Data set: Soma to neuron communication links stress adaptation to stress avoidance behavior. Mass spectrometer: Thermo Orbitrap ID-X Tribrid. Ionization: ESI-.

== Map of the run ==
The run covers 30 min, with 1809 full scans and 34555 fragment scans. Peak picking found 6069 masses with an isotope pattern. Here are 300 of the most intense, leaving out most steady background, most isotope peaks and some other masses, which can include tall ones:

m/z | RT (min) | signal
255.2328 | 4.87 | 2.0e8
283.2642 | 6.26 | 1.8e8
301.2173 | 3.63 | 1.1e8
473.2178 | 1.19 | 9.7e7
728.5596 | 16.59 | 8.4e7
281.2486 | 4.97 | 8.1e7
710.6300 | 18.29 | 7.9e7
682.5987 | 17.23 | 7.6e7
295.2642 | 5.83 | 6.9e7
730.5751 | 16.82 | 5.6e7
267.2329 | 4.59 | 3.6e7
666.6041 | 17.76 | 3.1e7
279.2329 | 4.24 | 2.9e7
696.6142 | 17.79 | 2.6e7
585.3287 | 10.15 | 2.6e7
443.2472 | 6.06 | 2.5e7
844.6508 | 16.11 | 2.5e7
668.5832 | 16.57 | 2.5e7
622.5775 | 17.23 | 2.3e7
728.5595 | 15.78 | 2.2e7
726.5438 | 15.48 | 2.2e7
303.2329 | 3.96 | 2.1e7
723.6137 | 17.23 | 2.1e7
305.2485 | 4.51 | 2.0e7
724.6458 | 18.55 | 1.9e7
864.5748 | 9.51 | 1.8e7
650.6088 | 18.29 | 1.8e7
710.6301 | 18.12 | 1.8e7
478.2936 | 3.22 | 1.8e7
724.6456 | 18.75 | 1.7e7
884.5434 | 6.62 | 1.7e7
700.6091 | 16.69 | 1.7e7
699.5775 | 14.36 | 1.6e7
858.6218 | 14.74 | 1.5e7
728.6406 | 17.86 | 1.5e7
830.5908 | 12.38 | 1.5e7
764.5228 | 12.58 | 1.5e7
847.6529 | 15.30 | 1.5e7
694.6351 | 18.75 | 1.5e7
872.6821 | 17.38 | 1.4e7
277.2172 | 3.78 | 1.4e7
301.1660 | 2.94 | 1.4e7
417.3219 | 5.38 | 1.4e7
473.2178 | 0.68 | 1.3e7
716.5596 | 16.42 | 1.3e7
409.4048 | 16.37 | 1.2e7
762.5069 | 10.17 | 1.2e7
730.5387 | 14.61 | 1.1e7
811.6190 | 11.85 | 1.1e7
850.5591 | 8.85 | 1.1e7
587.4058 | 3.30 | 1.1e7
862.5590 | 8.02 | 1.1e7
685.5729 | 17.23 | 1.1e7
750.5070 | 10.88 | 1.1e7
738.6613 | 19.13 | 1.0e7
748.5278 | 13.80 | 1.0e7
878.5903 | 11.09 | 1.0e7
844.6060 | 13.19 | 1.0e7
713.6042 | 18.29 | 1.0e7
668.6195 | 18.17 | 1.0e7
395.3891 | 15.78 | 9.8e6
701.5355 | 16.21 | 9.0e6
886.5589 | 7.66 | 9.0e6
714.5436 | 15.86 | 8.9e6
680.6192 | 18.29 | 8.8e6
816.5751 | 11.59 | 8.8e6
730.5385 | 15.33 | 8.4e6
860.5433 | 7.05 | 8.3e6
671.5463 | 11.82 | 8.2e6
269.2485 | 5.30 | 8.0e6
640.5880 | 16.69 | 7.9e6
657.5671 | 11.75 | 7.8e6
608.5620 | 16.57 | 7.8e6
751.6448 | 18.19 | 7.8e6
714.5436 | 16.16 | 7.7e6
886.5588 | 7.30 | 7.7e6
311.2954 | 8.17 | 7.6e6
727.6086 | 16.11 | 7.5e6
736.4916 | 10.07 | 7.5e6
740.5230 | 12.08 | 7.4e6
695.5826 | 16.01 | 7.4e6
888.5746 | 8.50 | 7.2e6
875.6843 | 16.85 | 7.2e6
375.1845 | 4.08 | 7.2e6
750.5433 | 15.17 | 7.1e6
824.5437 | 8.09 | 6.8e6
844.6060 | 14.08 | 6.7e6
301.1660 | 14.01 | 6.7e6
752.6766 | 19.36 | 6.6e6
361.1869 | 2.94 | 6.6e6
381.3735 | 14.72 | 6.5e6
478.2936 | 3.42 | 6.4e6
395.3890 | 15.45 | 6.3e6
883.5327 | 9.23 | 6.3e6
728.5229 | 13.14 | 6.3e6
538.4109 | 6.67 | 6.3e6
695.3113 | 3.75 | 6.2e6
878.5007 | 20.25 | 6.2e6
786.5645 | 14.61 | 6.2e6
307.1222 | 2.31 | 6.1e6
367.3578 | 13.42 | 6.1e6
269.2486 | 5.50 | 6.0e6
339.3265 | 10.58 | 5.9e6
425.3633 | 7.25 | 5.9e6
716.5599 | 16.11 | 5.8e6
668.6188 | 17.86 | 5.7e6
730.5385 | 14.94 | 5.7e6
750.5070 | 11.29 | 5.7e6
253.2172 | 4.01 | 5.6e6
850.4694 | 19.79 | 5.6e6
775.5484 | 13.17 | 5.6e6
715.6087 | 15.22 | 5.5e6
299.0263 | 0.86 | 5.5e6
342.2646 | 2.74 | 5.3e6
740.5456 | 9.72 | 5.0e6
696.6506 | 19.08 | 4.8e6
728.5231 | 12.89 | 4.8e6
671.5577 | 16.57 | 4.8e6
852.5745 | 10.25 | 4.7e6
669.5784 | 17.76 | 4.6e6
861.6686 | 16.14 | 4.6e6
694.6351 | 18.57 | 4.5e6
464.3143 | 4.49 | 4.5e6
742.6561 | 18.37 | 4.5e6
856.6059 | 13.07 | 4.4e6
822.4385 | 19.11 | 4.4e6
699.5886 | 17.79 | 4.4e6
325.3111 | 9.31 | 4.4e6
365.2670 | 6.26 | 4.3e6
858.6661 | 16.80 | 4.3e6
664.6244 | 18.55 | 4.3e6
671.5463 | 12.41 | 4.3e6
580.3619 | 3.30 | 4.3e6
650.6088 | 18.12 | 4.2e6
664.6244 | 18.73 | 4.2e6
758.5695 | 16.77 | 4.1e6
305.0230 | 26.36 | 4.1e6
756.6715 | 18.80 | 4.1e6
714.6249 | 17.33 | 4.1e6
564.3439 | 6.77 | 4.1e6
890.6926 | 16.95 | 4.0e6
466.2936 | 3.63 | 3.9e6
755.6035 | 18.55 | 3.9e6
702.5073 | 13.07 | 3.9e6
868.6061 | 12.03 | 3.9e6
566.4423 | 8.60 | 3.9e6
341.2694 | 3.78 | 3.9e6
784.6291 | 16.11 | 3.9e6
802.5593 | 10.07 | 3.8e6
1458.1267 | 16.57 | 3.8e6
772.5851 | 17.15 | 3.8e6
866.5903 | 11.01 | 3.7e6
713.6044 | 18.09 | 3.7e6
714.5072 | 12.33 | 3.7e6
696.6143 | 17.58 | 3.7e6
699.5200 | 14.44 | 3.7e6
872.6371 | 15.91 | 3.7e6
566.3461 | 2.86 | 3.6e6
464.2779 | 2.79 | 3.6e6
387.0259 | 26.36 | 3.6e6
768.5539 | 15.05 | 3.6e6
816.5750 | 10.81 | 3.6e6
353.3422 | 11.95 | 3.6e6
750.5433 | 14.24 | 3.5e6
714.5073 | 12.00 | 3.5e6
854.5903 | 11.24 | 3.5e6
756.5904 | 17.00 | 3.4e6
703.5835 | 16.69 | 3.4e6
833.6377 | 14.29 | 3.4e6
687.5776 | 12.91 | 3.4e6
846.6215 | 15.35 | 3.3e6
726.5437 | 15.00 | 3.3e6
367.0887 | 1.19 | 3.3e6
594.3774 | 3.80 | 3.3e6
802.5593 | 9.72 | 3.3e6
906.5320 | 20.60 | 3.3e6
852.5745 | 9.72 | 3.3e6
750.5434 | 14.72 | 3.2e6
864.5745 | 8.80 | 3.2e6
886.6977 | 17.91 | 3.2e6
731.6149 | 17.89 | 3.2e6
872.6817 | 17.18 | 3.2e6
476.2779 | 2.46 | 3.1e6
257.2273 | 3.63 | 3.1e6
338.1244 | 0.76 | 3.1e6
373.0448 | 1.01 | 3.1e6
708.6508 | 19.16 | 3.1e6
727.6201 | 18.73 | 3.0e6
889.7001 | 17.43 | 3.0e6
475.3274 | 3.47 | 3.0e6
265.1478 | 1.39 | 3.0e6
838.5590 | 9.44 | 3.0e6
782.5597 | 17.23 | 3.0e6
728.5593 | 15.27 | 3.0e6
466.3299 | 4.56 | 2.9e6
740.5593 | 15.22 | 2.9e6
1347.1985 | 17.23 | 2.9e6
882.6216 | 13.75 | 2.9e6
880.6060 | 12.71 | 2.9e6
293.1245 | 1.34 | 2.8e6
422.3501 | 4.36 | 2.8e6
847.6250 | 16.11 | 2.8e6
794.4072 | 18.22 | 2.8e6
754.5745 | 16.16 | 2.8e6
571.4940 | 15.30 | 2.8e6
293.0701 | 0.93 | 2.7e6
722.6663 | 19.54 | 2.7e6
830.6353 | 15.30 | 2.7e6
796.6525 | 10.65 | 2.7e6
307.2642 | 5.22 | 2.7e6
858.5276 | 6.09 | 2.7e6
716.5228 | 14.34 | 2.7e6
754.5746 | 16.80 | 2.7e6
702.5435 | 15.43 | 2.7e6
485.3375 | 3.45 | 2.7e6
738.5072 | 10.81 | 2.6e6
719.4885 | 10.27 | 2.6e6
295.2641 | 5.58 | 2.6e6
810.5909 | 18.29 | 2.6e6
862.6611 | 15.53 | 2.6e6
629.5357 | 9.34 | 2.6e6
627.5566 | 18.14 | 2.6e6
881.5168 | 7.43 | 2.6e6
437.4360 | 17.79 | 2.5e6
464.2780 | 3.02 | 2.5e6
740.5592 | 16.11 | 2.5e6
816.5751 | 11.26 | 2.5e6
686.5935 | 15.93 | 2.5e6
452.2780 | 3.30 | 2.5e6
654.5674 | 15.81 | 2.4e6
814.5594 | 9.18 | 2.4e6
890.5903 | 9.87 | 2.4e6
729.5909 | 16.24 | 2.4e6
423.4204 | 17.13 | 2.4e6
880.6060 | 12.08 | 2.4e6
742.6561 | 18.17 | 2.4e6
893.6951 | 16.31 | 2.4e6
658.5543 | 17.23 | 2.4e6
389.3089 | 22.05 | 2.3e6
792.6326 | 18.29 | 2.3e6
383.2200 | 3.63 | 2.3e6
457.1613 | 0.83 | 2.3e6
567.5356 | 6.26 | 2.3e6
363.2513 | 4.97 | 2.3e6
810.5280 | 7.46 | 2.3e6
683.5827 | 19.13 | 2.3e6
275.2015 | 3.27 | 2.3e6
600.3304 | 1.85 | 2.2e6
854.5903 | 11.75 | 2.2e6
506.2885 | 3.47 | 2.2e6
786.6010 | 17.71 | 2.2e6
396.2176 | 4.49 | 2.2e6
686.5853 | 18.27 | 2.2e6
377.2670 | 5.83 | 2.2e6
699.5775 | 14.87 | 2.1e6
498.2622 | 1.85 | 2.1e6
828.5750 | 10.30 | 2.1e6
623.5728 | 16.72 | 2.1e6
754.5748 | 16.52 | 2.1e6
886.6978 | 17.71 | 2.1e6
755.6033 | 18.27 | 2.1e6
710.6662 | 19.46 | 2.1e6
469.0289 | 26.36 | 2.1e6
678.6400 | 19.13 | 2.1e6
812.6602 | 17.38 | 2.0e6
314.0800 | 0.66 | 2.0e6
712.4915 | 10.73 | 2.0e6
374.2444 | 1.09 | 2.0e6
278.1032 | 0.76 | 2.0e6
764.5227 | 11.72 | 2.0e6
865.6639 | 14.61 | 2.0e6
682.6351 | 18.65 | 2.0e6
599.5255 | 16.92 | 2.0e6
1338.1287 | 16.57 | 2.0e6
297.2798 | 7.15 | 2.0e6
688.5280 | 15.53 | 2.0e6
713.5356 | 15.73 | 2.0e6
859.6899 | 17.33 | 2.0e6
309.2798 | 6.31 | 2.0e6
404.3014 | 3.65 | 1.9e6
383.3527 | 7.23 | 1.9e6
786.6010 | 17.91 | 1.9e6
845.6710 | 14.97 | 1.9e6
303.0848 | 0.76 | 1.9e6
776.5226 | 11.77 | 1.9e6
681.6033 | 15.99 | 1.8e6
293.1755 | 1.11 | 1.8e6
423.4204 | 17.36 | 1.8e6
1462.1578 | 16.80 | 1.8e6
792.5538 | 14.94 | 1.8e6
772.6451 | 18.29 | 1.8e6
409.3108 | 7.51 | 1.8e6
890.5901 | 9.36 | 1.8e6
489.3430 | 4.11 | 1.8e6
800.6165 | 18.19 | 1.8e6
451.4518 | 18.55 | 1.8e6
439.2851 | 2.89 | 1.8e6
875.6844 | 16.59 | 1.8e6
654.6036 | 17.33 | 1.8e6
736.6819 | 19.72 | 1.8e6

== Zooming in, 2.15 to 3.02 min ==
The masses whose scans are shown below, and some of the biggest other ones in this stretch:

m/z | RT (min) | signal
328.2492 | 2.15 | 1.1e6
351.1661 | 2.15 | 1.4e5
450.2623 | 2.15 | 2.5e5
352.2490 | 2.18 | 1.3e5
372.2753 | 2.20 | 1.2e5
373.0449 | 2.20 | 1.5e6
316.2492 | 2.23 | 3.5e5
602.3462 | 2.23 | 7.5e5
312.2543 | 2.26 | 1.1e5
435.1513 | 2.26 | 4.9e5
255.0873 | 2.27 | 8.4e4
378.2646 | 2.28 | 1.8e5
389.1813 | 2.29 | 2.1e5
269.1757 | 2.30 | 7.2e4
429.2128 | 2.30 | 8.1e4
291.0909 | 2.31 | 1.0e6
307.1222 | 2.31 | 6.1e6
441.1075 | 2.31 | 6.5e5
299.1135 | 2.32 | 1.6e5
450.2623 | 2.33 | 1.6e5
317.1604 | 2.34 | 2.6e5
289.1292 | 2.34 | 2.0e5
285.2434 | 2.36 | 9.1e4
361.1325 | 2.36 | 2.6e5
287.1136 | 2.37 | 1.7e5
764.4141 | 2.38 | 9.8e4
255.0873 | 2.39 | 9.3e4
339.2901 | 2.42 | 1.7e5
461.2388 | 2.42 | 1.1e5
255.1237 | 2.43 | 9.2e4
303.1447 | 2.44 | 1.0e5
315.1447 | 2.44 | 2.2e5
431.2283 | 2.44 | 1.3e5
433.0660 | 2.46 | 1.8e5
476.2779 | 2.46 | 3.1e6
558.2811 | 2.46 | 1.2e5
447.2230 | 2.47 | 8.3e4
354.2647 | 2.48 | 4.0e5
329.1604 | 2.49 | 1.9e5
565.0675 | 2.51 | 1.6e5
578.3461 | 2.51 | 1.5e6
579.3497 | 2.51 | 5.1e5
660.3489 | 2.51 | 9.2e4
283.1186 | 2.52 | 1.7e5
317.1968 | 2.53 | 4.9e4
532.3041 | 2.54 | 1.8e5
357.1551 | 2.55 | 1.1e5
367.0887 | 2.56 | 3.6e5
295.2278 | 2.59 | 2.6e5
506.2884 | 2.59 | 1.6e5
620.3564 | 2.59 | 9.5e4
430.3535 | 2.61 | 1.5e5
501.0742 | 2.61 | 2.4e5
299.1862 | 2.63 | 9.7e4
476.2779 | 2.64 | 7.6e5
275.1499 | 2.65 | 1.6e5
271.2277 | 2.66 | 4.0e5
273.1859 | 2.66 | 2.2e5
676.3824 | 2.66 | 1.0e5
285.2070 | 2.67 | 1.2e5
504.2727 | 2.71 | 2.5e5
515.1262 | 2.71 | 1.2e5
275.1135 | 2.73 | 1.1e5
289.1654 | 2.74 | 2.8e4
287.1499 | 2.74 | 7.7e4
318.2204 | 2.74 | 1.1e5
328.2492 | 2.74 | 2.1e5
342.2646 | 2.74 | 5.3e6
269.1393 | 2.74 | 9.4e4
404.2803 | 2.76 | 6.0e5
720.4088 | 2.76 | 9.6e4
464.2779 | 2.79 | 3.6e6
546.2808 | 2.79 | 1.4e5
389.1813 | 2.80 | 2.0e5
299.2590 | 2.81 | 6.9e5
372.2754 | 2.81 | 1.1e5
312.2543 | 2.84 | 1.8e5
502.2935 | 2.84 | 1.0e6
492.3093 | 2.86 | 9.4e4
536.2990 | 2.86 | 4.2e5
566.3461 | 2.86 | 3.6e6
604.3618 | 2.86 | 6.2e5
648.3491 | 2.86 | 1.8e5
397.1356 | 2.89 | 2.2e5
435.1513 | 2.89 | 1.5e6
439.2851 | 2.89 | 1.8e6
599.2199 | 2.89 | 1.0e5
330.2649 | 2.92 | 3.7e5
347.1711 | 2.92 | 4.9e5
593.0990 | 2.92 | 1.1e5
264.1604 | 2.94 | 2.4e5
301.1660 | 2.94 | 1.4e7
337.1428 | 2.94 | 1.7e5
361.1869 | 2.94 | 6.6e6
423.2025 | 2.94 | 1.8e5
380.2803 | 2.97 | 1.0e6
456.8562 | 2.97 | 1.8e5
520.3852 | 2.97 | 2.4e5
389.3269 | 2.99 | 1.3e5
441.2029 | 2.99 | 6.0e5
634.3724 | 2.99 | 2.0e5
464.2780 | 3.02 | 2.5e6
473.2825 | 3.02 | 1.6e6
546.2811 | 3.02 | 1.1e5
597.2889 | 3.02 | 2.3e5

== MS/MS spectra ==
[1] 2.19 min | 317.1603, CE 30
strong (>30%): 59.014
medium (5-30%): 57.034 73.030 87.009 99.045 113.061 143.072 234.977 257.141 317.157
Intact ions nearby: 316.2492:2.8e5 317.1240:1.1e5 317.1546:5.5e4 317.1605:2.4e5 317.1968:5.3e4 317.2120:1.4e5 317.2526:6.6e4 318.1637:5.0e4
Composition C15H25O7-; not identified further. Estimated probability 0.92.
Peak formulas, by exact mass:
317.157 C15H25O7- (precursor)
143.072 C7H11O3-
113.061 C6H9O2-
99.045 C5H7O2-
87.009 C3H3O3-
73.030 C3H5O2-
59.014 C2H3O2-
57.034 C3H5O-

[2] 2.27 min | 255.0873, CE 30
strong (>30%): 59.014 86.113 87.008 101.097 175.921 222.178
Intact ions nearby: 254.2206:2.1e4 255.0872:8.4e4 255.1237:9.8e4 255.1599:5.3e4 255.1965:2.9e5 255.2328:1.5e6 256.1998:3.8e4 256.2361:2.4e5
Tentative composition C12H15O6-. This scan alone may not settle the call. The spectrum may be mixed.

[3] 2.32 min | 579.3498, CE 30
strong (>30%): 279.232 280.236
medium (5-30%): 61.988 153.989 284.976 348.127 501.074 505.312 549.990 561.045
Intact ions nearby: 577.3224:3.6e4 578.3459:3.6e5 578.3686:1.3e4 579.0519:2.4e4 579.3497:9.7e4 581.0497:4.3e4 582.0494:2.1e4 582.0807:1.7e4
Tentative composition C28H53NO9P-. What was isolated is the M+1 isotope of that ion.

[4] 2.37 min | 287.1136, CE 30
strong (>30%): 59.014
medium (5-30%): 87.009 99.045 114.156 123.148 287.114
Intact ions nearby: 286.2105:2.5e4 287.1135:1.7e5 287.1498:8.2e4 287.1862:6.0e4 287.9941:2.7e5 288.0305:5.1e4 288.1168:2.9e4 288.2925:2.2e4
Tentative composition C13H19O7-. Estimated probability 0.56.
Peak formulas, by exact mass:
287.114 C13H19O7- (precursor)
99.045 C5H7O2-
87.009 C3H3O3-
59.014 C2H3O2-

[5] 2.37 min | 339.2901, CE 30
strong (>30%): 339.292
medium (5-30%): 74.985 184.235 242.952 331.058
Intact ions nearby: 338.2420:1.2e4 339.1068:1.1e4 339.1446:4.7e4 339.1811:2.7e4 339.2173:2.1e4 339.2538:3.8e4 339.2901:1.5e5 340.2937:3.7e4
Tentative composition C21H39O3-. The spectrum may be mixed.

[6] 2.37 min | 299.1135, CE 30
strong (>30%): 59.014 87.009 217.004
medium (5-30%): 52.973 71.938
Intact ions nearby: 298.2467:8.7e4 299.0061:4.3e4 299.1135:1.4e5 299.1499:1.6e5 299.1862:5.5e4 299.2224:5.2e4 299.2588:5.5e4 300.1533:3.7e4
Composition C14H19O7-; not identified further. Another ion of the same compound would help confirm this. The spectrum may be mixed.

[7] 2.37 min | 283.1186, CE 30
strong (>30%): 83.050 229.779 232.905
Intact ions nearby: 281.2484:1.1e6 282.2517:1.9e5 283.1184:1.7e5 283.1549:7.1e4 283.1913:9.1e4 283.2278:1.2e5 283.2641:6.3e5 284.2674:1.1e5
Tentative composition C14H19O6-. This scan alone may not settle the call. The spectrum may be mixed.

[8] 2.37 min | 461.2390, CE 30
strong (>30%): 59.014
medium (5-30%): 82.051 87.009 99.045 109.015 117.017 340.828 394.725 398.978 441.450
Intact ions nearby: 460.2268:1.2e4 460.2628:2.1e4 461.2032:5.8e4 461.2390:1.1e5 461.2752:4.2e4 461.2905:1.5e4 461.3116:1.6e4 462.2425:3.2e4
Tentative composition C22H37O10-. Estimated probability 0.66. The spectrum may be mixed.
Peak formulas, by exact mass:
99.045 C5H7O2-
87.009 C3H3O3-
59.014 C2H3O2-

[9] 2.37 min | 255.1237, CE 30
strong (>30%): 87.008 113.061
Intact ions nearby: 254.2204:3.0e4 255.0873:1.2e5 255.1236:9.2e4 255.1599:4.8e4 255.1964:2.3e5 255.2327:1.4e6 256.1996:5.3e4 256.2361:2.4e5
Tentative composition C13H19O5-. This scan alone may not settle the call. Estimated probability 0.88. The spectrum may be mixed.
Peak formulas, by exact mass:
113.061 C6H9O2-
87.008 C3H3O3-

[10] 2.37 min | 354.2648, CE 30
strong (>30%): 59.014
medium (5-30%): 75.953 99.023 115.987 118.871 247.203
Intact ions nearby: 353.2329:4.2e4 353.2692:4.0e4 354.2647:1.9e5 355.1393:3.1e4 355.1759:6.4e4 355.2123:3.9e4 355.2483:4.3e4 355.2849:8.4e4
Tentative composition C20H36NO4-. Estimated probability 0.59.
Peak formulas, by exact mass:
59.014 C2H3O2-

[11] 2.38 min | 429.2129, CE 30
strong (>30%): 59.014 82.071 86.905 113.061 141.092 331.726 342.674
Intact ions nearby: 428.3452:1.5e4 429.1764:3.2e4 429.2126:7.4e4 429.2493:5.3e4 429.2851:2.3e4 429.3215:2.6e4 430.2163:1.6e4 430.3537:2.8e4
Tentative composition C21H33O9-. This scan alone may not settle the call. Estimated probability 0.86. The spectrum may be mixed.
Peak formulas, by exact mass:
141.092 C8H13O2-
113.061 C6H9O2-
59.014 C2H3O2-

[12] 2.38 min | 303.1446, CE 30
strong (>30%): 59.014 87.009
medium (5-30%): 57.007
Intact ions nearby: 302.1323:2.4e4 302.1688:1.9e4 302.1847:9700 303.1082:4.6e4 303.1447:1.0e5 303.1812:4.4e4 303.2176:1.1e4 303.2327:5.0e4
Composition C14H23O7-; not identified further. This scan alone may not settle the call. Estimated probability 0.90. The spectrum may be mixed.
Peak formulas, by exact mass:
87.009 C3H3O3-
59.014 C2H3O2-

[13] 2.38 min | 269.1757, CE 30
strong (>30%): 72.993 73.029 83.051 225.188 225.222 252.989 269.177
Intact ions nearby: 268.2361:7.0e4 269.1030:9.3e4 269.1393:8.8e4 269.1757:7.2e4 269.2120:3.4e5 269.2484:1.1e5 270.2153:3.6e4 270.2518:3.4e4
Tentative composition C15H25O4-. The spectrum may be mixed.

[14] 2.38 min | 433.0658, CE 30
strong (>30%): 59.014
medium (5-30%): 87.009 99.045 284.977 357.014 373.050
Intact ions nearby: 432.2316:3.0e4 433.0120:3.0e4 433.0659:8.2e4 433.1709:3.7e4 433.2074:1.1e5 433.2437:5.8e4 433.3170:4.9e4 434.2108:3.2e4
Not annotated. The spectrum may be mixed.

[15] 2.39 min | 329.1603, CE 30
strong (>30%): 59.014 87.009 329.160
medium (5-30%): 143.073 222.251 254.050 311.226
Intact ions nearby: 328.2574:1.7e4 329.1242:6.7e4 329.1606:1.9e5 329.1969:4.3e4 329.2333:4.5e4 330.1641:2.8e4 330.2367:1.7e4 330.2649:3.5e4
Tentative composition C16H25O7-. This scan alone may not settle the call. Estimated probability 0.82.
Peak formulas, by exact mass:
329.160 C16H25O7- (precursor)
87.009 C3H3O3-
59.014 C2H3O2-

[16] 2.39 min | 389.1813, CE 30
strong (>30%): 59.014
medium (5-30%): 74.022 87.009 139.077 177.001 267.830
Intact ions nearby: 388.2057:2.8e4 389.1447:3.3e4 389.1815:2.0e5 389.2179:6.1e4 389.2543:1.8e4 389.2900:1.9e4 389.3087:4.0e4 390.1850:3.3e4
Tentative composition C18H29O9-. Estimated probability 0.77.
Peak formulas, by exact mass:
139.077 C8H11O2-
87.009 C3H3O3-
59.014 C2H3O2-

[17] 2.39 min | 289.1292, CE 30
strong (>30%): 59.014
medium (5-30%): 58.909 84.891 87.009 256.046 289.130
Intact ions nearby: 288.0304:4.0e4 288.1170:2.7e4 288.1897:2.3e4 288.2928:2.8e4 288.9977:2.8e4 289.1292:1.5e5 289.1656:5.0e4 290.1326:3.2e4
Composition C13H21O7-; not identified further. This scan alone may not settle the call. Estimated probability 0.95.
Peak formulas, by exact mass:
289.130 C13H21O7- (precursor)
87.009 C3H3O3-
59.014 C2H3O2-

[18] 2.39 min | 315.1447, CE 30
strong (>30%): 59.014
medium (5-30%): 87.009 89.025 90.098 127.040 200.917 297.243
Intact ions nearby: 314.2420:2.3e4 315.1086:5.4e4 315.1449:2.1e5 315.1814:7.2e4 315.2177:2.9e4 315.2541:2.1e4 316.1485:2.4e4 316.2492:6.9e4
Composition C15H23O7-; not identified further. This scan alone may not settle the call. Estimated probability 0.95.
Peak formulas, by exact mass:
127.040 C6H7O3-
89.025 C3H5O3-
87.009 C3H3O3-
59.014 C2H3O2-

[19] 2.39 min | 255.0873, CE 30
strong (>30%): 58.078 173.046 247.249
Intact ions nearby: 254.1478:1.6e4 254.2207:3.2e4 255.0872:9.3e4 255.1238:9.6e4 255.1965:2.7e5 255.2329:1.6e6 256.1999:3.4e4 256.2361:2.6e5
Tentative composition C12H15O6-. Estimated probability 0.54. The spectrum may be mixed.
Peak formulas, by exact mass:
173.046 C7H9O5-

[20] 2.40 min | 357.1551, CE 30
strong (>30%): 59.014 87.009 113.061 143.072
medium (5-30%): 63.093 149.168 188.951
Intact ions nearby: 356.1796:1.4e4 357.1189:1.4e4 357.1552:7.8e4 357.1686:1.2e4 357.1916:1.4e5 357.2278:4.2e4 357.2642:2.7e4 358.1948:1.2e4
Composition C17H25O8-; not identified further. Estimated probability 0.95.
Peak formulas, by exact mass:
143.072 C7H11O3-
113.061 C6H9O2-
87.009 C3H3O3-
59.014 C2H3O2-

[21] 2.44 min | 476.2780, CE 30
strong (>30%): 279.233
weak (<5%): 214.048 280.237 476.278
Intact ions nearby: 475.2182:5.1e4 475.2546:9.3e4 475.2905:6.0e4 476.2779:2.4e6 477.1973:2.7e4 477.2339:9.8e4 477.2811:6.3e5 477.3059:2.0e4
LPE 18:2, C23H44NO7P, [M-H]-; lysophosphatidylethanolamine by its class-specific fragments. Double-bond position and branching are not determined.
Peak formulas, by exact mass:
476.278 C23H43NO7P- (precursor)
279.233 C18H31O2-

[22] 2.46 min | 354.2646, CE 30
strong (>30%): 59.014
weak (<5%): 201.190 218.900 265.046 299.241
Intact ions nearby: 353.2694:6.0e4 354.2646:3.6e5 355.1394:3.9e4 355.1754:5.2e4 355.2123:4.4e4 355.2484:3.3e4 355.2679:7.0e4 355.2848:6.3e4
Composition C20H36NO4-; not identified further. Estimated probability 0.99.
Peak formulas, by exact mass:
59.014 C2H3O2-

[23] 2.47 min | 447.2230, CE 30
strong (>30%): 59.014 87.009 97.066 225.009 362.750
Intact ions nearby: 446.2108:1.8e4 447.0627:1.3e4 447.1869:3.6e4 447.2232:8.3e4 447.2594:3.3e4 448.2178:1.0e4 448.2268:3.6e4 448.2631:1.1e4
Composition C21H35O10-; not identified further. Estimated probability 0.91.
Peak formulas, by exact mass:
97.066 C6H9O-
87.009 C3H3O3-
59.014 C2H3O2-

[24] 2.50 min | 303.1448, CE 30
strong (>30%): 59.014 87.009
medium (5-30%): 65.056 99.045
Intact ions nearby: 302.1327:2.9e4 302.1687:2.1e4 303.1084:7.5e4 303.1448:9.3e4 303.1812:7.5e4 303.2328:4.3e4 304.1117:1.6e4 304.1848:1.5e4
Composition C14H23O7-; not identified further. Estimated probability 0.98.
Peak formulas, by exact mass:
99.045 C5H7O2-
87.009 C3H3O3-
59.014 C2H3O2-

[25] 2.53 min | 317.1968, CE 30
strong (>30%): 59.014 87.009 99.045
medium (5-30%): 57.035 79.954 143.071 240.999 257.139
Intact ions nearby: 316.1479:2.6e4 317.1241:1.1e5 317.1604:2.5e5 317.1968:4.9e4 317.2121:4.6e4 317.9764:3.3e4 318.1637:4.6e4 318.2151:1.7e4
Composition C16H29O6-; not identified further. Estimated probability 0.98.
Peak formulas, by exact mass:
257.139 C13H21O5-
143.071 C7H11O3-
99.045 C5H7O2-
87.009 C3H3O3-
59.014 C2H3O2-
57.035 C3H5O-

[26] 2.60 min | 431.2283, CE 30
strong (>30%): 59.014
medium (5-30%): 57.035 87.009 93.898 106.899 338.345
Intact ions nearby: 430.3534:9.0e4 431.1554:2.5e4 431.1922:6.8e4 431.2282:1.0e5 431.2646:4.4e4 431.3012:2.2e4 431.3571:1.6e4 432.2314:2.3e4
Composition C21H35O9-; not identified further. Estimated probability 1.00.
Peak formulas, by exact mass:
87.009 C3H3O3-
59.014 C2H3O2-
57.035 C3H5O-

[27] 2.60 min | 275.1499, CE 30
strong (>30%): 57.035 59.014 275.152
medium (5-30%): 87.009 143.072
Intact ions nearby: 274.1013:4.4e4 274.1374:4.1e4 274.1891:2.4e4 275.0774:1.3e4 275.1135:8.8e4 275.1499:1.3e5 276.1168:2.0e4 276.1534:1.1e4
Composition C13H23O6-; not identified further. Estimated probability 0.99.
Peak formulas, by exact mass:
275.152 C13H23O6- (precursor)
143.072 C7H11O3-
87.009 C3H3O3-
59.014 C2H3O2-
57.035 C3H5O-

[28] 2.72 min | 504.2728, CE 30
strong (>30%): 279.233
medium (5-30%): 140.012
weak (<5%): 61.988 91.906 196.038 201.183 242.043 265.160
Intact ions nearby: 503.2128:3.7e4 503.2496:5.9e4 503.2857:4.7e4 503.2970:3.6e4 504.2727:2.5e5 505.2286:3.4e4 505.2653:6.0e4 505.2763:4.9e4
C24H43NO8P-; most likely C24H44NO8P as [M-H]-. No structure assigned. Estimated probability 0.75.
Ranked candidates for C24H44NO8P [M-H]-:
CCCCCC=CCC=CCCCCCCCC(=O)OCC(COP(=O)(O)OCCN)OC=O (in silico): 0.14
something else: 0.86
Peak formulas, by exact mass:
279.233 C18H31O2-
242.043 C6H13NO7P-
196.038 C5H11NO5P-
140.012 C2H7NO4P-

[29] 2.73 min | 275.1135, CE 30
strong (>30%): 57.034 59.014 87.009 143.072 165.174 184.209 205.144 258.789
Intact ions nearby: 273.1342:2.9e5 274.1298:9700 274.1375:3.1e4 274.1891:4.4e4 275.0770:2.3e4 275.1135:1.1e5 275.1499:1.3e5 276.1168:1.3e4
Composition C12H19O7-; not identified further. This scan alone may not settle the call. Estimated probability 0.94. The spectrum may be mixed.
Peak formulas, by exact mass:
143.072 C7H11O3-
87.009 C3H3O3-
59.014 C2H3O2-
57.034 C3H5O-

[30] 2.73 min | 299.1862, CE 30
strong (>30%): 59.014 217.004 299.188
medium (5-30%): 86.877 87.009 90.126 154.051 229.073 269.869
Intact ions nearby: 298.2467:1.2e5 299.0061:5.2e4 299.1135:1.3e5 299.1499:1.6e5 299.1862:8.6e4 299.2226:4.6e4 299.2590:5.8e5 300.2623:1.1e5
Tentative composition C16H27O5-. This scan alone may not settle the call. The spectrum may be mixed.

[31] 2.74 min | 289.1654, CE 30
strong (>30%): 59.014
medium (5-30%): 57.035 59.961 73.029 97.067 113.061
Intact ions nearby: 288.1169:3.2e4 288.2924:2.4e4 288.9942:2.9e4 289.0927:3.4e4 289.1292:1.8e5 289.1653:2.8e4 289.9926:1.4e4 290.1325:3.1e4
Composition C14H25O6-; not identified further. Estimated probability 0.99.
Peak formulas, by exact mass:
113.061 C6H9O2-
97.067 C6H9O-
73.029 C3H5O2-
59.014 C2H3O2-
57.035 C3H5O-

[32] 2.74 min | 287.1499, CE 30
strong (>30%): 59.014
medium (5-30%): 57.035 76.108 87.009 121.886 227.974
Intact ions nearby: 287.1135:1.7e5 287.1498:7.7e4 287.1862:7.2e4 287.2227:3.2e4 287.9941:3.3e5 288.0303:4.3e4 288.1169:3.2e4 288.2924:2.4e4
Tentative composition C14H23O6-. Estimated probability 0.62. The spectrum may be mixed.
Peak formulas, by exact mass:
87.009 C3H3O3-
59.014 C2H3O2-
57.035 C3H5O-

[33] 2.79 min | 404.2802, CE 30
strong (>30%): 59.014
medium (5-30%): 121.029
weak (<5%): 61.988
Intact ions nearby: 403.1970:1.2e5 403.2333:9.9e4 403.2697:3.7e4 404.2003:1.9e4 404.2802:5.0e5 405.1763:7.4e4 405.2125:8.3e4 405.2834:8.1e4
Composition C24H38NO4-; not identified further. Estimated probability 0.94.
Peak formulas, by exact mass:
121.029 C7H5O2-
59.014 C2H3O2-

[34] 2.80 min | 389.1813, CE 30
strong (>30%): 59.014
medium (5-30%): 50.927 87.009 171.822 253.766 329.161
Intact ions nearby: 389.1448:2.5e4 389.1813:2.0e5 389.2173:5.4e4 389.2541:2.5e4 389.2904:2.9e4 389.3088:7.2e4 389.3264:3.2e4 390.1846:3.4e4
Composition C18H29O9-; not identified further. Estimated probability 0.98.
Peak formulas, by exact mass:
329.161 C16H25O7-
87.009 C3H3O3-
59.014 C2H3O2-

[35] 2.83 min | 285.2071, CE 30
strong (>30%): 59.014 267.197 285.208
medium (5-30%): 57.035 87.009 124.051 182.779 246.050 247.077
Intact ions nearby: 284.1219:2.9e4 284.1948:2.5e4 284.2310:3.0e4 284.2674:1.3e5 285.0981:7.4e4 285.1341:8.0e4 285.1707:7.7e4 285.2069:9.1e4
Composition C16H29O4-; not identified further. Estimated probability 0.99.
Peak formulas, by exact mass:
285.208 C16H29O4- (precursor)
267.197 C16H27O3-
87.009 C3H3O3-
59.014 C2H3O2-
57.035 C3H5O-

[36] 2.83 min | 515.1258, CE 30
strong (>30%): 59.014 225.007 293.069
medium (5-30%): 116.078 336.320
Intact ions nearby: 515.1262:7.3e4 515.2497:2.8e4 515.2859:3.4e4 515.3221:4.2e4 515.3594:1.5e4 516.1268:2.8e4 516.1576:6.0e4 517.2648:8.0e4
Tentative formulas, best first: C19H23N4O13- 0.22. The spectrum may be mixed.

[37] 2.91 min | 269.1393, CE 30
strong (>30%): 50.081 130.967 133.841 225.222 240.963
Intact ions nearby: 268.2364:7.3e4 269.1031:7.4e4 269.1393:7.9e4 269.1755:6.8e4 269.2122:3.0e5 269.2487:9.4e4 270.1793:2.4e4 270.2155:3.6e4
Tentative composition C14H21O5-. This scan alone may not settle the call. The spectrum may be mixed.

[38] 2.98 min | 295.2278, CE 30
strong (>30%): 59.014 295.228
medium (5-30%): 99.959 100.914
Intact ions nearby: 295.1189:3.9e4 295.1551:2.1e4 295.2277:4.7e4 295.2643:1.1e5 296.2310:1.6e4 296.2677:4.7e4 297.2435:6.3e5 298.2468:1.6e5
Tentative composition C18H31O3-. The spectrum may be mixed.

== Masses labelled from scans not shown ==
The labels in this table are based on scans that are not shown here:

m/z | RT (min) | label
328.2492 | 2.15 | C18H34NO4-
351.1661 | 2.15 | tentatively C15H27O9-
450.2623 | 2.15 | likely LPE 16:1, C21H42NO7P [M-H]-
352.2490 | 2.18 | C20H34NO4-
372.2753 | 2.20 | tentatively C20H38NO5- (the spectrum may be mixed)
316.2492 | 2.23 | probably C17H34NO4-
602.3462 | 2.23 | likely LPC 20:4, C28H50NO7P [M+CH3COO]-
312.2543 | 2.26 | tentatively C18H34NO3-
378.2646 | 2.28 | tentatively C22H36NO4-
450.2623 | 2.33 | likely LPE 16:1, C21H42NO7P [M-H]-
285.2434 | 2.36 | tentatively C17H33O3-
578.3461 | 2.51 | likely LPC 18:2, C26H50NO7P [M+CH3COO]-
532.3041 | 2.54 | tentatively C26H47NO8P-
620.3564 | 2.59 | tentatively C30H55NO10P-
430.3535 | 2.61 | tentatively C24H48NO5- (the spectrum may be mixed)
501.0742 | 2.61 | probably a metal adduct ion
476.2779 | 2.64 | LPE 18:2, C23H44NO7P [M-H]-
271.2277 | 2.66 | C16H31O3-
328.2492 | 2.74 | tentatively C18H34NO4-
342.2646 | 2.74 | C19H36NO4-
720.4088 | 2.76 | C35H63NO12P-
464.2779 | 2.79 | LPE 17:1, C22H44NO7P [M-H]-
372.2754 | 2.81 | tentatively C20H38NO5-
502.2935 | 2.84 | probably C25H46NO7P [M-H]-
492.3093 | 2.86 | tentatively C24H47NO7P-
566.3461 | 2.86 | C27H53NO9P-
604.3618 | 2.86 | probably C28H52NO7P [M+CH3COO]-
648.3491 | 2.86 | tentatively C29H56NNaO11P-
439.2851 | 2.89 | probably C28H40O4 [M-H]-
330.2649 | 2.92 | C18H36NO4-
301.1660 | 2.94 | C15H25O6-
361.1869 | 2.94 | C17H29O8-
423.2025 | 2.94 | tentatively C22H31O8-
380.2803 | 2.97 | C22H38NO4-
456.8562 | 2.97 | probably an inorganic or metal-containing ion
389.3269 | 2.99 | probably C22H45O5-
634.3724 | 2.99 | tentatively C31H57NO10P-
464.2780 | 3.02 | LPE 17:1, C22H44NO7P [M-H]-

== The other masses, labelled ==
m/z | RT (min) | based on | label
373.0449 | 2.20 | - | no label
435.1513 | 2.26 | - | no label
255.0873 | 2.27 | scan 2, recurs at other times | tentatively C12H15O6- (the spectrum may be mixed) (perhaps background, or a peak's tail)
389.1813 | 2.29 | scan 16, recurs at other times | tentatively C18H29O9- (perhaps background, or a peak's tail)
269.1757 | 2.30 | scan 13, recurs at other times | tentatively C15H25O4- (the spectrum may be mixed) (perhaps background, or a peak's tail)
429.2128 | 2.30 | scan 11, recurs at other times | tentatively C21H33O9- (the spectrum may be mixed) (perhaps background, or a peak's tail)
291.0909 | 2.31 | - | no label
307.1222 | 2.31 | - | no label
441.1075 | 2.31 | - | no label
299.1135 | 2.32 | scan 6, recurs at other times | probably C14H19O7- (the spectrum may be mixed) (perhaps background, or a peak's tail)
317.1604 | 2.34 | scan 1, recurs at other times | C15H25O7- (perhaps background, or a peak's tail)
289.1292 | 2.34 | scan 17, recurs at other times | probably C13H21O7- (perhaps background, or a peak's tail)
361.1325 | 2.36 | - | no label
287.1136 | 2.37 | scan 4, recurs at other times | tentatively C13H19O7- (perhaps background, or a peak's tail)
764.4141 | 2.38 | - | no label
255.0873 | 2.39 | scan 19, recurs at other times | tentatively C12H15O6- (the spectrum may be mixed) (perhaps background, or a peak's tail)
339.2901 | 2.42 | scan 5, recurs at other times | tentatively C21H39O3- (the spectrum may be mixed) (perhaps background, or a peak's tail)
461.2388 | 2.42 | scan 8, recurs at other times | tentatively C22H37O10- (the spectrum may be mixed) (perhaps background, or a peak's tail)
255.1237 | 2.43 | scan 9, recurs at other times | tentatively C13H19O5- (the spectrum may be mixed) (perhaps background, or a peak's tail)
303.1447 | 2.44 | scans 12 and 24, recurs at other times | probably C14H23O7- (the spectrum may be mixed) (perhaps background, or a peak's tail)
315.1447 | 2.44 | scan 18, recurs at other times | probably C15H23O7- (perhaps background, or a peak's tail)
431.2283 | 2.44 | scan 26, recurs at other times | C21H35O9- (perhaps background, or a peak's tail)
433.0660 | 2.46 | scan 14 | no label
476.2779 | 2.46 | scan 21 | LPE 18:2, C23H44NO7P [M-H]-
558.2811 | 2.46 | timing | probably [M-H+CH3COONa]- of the molecule that gives 476.2779 (LPE 18:2)
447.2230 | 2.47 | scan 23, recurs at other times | C21H35O10- (perhaps background, or a peak's tail)
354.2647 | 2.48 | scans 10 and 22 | tentatively C20H36NO4-
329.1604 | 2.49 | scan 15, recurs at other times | tentatively C16H25O7- (perhaps background, or a peak's tail)
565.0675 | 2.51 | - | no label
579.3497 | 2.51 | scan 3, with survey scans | probably an isotope peak of 578.3461
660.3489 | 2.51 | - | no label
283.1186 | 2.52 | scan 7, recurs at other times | tentatively C14H19O6- (the spectrum may be mixed) (perhaps background, or a peak's tail)
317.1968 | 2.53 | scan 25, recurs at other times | C16H29O6- (perhaps background, or a peak's tail)
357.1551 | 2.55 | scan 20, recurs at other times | C17H25O8- (perhaps background, or a peak's tail)
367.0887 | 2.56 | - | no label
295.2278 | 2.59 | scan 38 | tentatively C18H31O3- (the spectrum may be mixed)
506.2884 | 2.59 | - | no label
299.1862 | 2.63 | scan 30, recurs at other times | tentatively C16H27O5- (the spectrum may be mixed) (perhaps background, or a peak's tail)
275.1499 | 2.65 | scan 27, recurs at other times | C13H23O6- (perhaps background, or a peak's tail)
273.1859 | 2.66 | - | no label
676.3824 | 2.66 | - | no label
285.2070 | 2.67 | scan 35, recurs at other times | C16H29O4- (perhaps background, or a peak's tail)
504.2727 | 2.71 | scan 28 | probably C24H44NO8P [M-H]-
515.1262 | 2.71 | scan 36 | no label
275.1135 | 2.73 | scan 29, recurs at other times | probably C12H19O7- (the spectrum may be mixed) (perhaps background, or a peak's tail)
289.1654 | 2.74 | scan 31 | C14H25O6-
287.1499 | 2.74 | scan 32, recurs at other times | tentatively C14H23O6- (the spectrum may be mixed) (perhaps background, or a peak's tail)
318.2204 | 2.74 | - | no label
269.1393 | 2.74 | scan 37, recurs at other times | tentatively C14H21O5- (the spectrum may be mixed) (perhaps background, or a peak's tail)
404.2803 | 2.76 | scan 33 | C24H38NO4-
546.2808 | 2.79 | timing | probably [M-H+CH3COONa]- of the molecule that gives 464.2779 (LPE 17:1)
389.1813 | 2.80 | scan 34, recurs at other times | C18H29O9- (perhaps background, or a peak's tail)
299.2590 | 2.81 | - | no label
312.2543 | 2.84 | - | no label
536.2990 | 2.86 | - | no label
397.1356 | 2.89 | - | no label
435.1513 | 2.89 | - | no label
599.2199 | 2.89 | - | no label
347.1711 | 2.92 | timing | probably [M+HCOO]- of the molecule that gives 301.1660 (C15H26O6)
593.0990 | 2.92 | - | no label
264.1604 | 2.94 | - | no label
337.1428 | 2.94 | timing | probably [M+Cl]- of the molecule that gives 301.1660 (C15H26O6)
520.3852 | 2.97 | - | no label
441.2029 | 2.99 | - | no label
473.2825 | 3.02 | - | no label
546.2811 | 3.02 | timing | probably [M-H+CH3COONa]- of the molecule that gives 464.2780 (LPE 17:1)
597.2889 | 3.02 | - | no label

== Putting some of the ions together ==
- At 2.46 min, 2 masses probably come from one molecule, LPE 18:2 (C23H44NO7P): 476.2779 [M-H]- and 558.2811 [M-H+CH3COONa]-.
- At 2.79 min, 2 masses probably come from one molecule, LPE 17:1 (C22H44NO7P): 464.2779 [M-H]- and 546.2808 [M-H+CH3COONa]-.
- At 2.94 min, 3 masses probably come from one molecule, C15H26O6: 301.1660 [M-H]-, 347.1711 [M+HCOO]- and 337.1428 [M+Cl]-.
- At 3.02 min, 2 masses probably come from one molecule, LPE 17:1 (C22H44NO7P): 464.2780 [M-H]- and 546.2811 [M-H+CH3COONa]-.